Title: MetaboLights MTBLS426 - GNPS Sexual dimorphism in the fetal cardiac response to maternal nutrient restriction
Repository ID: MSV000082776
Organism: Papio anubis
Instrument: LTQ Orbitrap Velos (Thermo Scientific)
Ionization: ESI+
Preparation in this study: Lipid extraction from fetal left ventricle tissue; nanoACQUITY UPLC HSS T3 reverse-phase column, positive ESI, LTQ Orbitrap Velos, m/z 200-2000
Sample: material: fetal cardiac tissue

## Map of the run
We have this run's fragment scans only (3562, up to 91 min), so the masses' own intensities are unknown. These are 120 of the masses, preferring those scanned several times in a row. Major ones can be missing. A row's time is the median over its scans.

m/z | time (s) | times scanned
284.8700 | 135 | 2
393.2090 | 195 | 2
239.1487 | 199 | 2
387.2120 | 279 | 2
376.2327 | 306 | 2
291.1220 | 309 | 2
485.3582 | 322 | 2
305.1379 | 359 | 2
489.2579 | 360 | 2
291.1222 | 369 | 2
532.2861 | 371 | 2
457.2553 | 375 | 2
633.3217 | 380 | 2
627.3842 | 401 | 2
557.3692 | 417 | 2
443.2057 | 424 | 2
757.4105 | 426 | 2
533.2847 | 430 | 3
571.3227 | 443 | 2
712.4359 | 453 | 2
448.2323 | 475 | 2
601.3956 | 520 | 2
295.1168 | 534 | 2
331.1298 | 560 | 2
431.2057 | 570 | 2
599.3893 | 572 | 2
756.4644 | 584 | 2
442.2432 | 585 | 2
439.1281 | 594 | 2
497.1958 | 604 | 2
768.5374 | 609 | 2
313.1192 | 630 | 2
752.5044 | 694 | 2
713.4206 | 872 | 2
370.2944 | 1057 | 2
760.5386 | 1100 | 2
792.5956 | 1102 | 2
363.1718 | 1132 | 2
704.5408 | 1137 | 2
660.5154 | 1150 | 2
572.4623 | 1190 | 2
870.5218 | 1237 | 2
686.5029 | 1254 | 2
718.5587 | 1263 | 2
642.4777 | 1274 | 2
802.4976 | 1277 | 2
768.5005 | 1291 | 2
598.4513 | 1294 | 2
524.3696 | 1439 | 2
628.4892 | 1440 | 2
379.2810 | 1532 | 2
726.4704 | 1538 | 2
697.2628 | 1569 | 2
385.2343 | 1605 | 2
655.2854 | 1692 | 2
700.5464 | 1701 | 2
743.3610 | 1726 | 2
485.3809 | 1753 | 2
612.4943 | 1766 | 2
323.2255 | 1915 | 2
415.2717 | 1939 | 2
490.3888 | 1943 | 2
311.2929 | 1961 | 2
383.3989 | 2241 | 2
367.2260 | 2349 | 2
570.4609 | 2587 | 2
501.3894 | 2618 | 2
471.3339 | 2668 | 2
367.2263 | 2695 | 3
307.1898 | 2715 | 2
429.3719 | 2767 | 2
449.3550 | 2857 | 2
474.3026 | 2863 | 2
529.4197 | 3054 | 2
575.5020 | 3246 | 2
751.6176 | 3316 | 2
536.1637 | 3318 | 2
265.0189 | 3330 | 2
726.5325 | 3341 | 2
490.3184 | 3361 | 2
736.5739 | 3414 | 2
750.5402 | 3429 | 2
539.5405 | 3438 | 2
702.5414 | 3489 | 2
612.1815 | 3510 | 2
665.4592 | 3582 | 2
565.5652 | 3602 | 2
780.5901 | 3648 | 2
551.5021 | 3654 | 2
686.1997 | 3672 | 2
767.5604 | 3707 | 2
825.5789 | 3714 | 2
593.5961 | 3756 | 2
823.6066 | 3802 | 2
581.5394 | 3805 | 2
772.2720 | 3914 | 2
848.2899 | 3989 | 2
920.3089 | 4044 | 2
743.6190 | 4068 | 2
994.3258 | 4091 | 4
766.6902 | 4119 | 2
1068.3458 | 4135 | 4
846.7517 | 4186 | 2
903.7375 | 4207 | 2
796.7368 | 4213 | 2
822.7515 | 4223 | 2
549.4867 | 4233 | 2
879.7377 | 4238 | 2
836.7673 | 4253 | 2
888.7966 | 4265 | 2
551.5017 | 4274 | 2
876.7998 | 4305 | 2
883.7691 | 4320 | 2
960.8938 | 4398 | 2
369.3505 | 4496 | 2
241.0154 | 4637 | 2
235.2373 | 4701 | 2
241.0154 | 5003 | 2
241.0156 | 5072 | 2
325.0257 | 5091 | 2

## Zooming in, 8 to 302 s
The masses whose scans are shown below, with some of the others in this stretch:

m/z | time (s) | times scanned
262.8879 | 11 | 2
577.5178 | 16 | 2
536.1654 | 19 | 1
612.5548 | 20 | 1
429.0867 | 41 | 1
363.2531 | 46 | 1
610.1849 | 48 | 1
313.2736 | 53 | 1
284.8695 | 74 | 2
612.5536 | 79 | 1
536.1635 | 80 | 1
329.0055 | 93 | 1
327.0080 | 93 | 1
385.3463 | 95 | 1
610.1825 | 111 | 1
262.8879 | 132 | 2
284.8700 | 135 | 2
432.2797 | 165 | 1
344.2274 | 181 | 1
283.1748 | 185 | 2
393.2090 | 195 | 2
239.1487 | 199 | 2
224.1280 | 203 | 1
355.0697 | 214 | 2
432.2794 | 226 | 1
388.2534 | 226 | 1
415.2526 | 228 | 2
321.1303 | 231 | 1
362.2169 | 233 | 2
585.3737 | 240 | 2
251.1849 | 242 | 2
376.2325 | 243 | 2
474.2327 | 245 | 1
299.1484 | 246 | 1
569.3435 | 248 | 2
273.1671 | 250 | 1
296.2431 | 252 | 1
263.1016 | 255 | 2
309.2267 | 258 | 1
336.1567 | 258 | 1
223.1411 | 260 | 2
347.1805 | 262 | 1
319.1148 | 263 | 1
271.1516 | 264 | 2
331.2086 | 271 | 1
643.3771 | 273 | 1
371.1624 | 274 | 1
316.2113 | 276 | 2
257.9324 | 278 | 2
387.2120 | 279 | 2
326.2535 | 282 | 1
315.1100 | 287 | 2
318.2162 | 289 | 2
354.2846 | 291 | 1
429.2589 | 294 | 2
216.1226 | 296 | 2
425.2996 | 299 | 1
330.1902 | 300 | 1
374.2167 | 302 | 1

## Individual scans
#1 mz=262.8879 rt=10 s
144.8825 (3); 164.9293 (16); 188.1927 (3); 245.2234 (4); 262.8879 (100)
Likely inorganic or metal-containing ion.

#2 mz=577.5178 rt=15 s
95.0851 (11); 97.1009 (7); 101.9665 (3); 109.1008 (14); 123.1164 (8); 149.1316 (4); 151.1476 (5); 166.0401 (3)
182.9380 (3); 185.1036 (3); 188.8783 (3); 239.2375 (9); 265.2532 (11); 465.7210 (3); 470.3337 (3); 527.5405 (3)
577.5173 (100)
Assigned product ions: 265.2532 C18H33O+, 239.2375 C16H31O+, 123.1164 C9H15+, 109.1008 C8H13+, 97.1009 C7H13+, 95.0851 C7H11+. The ion is C37H69O4+.

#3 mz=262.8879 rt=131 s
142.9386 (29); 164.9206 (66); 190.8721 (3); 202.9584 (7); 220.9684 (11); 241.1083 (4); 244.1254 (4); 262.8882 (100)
Likely inorganic or metal-containing ion.

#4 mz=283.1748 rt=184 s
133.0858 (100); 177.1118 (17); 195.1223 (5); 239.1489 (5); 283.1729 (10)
Assigned ions: 239.1489 C10H23O6+, 195.1223 C8H19O5+, 177.1118 C8H17O4+, 133.0858 C6H13O3+. [M+H]+ of C12H26O7, probably Hexaethylene glycol, OCCOCCOCCOCCOCCOCCO.
Ranked candidates for C12H26O7 [M+H]+:
Hexaethylene glycol, OCCOCCOCCOCCOCCOCCO: 84%
not listed: 16%

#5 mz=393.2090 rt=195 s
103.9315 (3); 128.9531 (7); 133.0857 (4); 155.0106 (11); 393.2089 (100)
[M+Na]+ of C16H34O9; best candidate, uncertain: Octaethylene glycol, OCCOCCOCCOCCOCCOCCOCCOCCO. This ion alone may not settle the call.

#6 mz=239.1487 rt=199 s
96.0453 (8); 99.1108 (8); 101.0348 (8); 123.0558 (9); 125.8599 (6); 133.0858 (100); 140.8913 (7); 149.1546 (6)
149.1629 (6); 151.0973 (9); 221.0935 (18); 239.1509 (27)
[M+H]+ of C10H22O6, probably pentaethylene glycol, OCCOCCOCCOCCOCCO. Likely class: Organooxygen compounds. A better scan would help confirm this.
Ranked candidates for C10H22O6 [M+H]+:
pentaethylene glycol, OCCOCCOCCOCCOCCO: 78%
not listed: 22%

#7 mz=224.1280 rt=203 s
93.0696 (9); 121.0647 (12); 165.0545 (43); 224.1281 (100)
Fragments: 165.0545 C9H9O3+, 121.0647 C8H9O+, 93.0696 C7H9+. The ion is C12H18NO3+.

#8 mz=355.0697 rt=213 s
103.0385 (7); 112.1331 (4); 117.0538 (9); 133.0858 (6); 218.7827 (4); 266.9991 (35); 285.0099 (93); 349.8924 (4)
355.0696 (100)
Likely siloxane background ion. A better scan would help confirm this.

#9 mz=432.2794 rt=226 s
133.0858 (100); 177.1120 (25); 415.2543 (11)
Assigned ions: 177.1120 C8H17O4+, 133.0858 C6H13O3+. Nonaethylene glycol, OCCOCCOCCOCCOCCOCCOCCOCCOCCO or a close isomer (C18H38O10, [M+NH4]+).
Ranked candidates for C18H38O10 [M+NH4]+:
Nonaethylene glycol, OCCOCCOCCOCCOCCOCCOCCOCCOCCO: 46%
not listed: 54%

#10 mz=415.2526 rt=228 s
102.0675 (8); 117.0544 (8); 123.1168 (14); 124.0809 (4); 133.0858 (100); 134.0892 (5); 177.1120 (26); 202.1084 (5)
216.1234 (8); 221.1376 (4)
Appears at about the same time as scan 9, and together they fit one molecule, C18H38O10, as [M+NH4]+ there and [M+H]+ here. Assigned product ions: 221.1376 C10H21O5+, 177.1120 C8H17O4+, 133.0858 C6H13O3+, 123.1168 C9H15+, 117.0544 C5H9O3+. [M+H]+ of C18H38O10, probably Nonaethylene glycol, OCCOCCOCCOCCOCCOCCOCCOCCOCCO.
Ranked candidates for C18H38O10 [M+H]+:
Nonaethylene glycol, OCCOCCOCCOCCOCCOCCOCCOCCOCCO: 77%
COCOCOCCCOCOCCCOCOCCCOCCOCCO: 6%
not listed: 17%

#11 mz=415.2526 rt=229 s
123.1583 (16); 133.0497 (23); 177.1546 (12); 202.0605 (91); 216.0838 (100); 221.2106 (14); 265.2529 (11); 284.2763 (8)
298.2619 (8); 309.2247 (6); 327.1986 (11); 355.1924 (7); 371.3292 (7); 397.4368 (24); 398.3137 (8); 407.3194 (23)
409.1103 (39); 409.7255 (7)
Elutes with scan 9, and the two masses fit one molecule, C18H38O10, as [M+NH4]+ there and [M+H]+ here. That would make the ion C18H39O10+.

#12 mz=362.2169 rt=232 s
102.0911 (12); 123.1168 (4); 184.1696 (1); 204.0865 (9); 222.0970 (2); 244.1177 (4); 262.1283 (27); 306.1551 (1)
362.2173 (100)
Fragments: 262.1283 C11H20NO6+, 204.0865 C8H14NO5+, 123.1168 C9H15+, 102.0911 C5H12NO+. Ion C17H32NO7+; neutral C17H31NO7, RDBE 3; structure open.

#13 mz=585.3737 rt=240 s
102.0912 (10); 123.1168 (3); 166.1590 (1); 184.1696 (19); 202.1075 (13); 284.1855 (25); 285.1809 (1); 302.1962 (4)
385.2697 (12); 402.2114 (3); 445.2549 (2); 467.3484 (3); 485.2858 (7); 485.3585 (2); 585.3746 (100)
Fragments: 485.2858 C24H41N2O8+, 385.2697 C20H37N2O5+, 284.1855 C15H26NO4+, 202.1075 C9H16NO4+, 184.1696 C11H22NO+, 102.0912 C5H12NO+. Best ion formula, uncertain: C30H53N2O9+.

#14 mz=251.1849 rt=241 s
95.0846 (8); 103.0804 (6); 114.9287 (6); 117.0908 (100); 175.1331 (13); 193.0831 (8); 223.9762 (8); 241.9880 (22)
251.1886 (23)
Fragment formulas: 175.1331 C9H19O3+, 117.0908 C6H13O2+, 95.0846 C7H11+. Ion C12H27O5+, likely [M+H]+ of C12H26O5; structure open.
Ranked candidates for C12H26O5 [M+H]+:
Tetrapropylene glycol, CC(O)COC(C)COC(C)COC(C)CO: 45%
CC(O)COC(C)COCC(C)OCC(C)O: 8%
CC(O)COCC(C)OC(C)COCC(C)O: 7%
1-[2-[2-(2-hydroxypropoxy)propoxy]propoxy]propan-2-ol, CC(O)COCC(C)OCC(C)OCC(C)O: 5%
CC(CO)OC(C)COCC(C)OC(C)CO (in silico): 3%
not listed: 32%

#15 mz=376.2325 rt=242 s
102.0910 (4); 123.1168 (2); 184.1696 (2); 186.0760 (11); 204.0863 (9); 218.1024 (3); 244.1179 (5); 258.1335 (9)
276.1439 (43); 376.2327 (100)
Fragments: 276.1439 C12H22NO6+, 258.1335 C12H20NO5+, 186.0760 C8H12NO4+. Formula C18H33NO7 ([M+H]+), rings plus double bonds: 3. No structure assigned.

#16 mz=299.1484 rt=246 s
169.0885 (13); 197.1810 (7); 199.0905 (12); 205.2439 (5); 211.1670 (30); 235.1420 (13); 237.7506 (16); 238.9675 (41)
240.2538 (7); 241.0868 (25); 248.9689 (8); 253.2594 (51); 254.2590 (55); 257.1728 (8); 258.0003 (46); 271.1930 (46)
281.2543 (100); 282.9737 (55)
Best ion formula, uncertain: C15H23O6+. This ion alone may not settle the call. Much of the strong signal is not assigned to this ion.

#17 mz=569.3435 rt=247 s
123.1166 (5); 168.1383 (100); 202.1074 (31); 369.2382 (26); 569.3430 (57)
Low-mass fragments fit 168.1383 C10H18NO+. Tentative formulas, best first: C29H49N2O9+ 0.20.

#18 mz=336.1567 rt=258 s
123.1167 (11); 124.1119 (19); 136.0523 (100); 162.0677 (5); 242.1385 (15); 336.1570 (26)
Tentative formulas, best first: C14H27NO6P+ 0.67. Top candidate: [M+H]+ of C14H26NO6P. If C14H27NO6P+: fragment formulas: 124.1119 C8H14N+, 123.1167 C9H15+.

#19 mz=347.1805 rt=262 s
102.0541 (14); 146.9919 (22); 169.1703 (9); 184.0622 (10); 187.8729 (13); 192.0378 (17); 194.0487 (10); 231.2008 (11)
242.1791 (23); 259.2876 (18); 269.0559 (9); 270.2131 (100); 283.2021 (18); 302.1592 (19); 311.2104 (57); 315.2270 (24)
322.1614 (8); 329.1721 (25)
Mass differences fit CH3NO to 302.1592. Low-mass fragments fit 169.1703 C10H21N2+, 102.0541 C4H8NO2+.

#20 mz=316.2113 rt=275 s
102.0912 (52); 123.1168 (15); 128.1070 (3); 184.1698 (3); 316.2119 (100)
Fragments: 184.1698 C11H22NO+, 123.1168 C9H15+, 102.0912 C5H12NO+. Ion C16H30NO5+, likely [M+H]+ of C16H29NO5; structure open.
Ranked candidates for C16H29NO5 [M+H]+:
COC(=O)CCC(=O)OCCN1C(C)(C)CC(O)CC1(C)C: 11%
CC1(C)CC(OC(=O)CCCC(=O)O)CC(C)(C)N1CCO (in silico): 3%
COC(=O)CCC(=O)OC1CC(C)(C)N(CCO)C(C)(C)C1 (in silico): 3%
not listed: 83%

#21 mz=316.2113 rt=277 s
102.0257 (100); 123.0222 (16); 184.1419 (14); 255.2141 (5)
The ion is C16H30NO5+. A better scan would help confirm this. Much of the strong signal is not assigned to this ion.

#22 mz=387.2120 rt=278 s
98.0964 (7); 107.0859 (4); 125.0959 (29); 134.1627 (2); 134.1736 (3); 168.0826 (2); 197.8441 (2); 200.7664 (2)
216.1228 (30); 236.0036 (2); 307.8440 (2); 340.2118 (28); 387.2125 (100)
Low-mass fragments fit 125.0959 C8H13O+, 107.0859 C8H11+, 98.0964 C6H12N+. Tentative formulas, best first: C18H31N2O7+ 0.44.

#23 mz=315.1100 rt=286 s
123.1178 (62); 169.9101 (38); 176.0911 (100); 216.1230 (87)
Assigned ions: 216.1230 C10H18NO4+, 176.0911 C7H14NO4+. Best ion formula, uncertain: C14H20ClN2O4+.

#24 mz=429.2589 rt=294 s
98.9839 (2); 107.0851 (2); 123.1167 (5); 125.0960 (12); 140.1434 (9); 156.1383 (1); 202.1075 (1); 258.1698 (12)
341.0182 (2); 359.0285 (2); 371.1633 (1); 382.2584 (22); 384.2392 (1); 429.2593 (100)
Tentative formulas, best first: C21H37N2O7+ 0.55. Top candidate: [M+H]+ of C21H36N2O7. If C21H37N2O7+: assigned ions: 258.1698 C13H24NO4+, 202.1075 C9H16NO4+, 140.1434 C9H18N+, 125.0960 C8H13O+, 123.1167 C9H15+, 107.0851 C8H11+.

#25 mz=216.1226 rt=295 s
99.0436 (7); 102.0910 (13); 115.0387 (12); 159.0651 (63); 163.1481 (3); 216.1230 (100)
Assigned ions: 159.0651 C7H11O4+, 115.0387 C5H7O3+, 102.0910 C5H12NO+. The ion is C10H18NO4+.

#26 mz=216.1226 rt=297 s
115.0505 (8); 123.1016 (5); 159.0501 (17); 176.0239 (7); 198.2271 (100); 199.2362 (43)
Best ion formula, uncertain: C10H18NO4+. Much of the strong signal is not assigned to this ion.

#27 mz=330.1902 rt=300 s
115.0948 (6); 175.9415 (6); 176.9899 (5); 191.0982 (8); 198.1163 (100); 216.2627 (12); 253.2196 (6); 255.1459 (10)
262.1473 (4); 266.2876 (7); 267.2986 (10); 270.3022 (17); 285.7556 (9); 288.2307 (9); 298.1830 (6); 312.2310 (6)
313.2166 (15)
Best ion formula, uncertain: C16H28NO6+. Much of the strong signal is not assigned to this ion.

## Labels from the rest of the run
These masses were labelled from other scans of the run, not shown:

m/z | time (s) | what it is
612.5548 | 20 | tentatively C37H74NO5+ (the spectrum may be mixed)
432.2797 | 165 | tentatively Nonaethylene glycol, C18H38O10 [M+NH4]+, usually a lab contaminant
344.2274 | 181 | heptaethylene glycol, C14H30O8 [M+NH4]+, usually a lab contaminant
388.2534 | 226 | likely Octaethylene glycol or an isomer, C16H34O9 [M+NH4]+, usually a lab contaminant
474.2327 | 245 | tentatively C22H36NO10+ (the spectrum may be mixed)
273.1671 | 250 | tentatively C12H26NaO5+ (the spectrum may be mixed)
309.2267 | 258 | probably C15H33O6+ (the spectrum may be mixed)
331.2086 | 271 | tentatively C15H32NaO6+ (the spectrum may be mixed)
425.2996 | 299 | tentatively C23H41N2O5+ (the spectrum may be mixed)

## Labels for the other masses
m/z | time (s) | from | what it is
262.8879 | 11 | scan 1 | probably an inorganic or metal-containing ion
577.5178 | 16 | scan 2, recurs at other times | C37H69O4+ (perhaps background, or a peak's tail)
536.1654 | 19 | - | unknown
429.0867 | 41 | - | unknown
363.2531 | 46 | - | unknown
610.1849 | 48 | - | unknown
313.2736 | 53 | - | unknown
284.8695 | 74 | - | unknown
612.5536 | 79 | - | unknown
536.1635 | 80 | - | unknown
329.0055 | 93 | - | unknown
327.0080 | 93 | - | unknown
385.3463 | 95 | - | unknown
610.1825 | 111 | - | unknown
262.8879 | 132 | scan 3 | probably an inorganic or metal-containing ion
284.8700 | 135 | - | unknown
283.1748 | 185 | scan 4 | likely Hexaethylene glycol, C12H26O7 [M+H]+, usually a lab contaminant
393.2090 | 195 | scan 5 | tentatively Octaethylene glycol, C16H34O9 [M+Na]+, usually a lab contaminant
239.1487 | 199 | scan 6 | likely pentaethylene glycol, C10H22O6 [M+H]+, usually a lab contaminant
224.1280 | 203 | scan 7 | C12H18NO3+
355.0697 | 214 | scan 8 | probably a siloxane background ion
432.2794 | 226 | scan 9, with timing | probably [M+NH4]+ of the molecule that gives 415.2526 (likely Nonaethylene glycol), usually a lab contaminant
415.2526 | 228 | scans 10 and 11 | likely Nonaethylene glycol, C18H38O10 [M+H]+, usually a lab contaminant
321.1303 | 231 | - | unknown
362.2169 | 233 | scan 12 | C17H32NO7+
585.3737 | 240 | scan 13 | tentatively C30H53N2O9+
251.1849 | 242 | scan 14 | probably C12H26O5 [M+H]+
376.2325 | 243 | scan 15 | probably C18H33NO7 [M+H]+
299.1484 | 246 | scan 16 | tentatively C15H23O6+ (the spectrum may be mixed)
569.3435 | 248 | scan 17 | unknown
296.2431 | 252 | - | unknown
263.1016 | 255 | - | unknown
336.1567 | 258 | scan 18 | unknown
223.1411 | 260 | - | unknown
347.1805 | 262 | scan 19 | unknown
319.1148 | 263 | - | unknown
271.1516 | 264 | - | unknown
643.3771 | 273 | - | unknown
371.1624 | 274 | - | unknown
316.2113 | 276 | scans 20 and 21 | probably C16H29NO5 [M+H]+
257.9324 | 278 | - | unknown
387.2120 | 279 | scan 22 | unknown
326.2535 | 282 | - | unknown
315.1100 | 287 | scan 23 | tentatively C14H20ClN2O4+
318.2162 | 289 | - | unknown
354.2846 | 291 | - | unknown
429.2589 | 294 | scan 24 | unknown
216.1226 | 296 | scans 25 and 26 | C10H18NO4+
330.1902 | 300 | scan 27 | tentatively C16H28NO6+ (the spectrum may be mixed)
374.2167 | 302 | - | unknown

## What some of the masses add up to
- At 228 s, 2 masses probably come from one molecule, likely Nonaethylene glycol (C18H38O10), usually a lab contaminant: 415.2526 [M+H]+ and 432.2794 [M+NH4]+.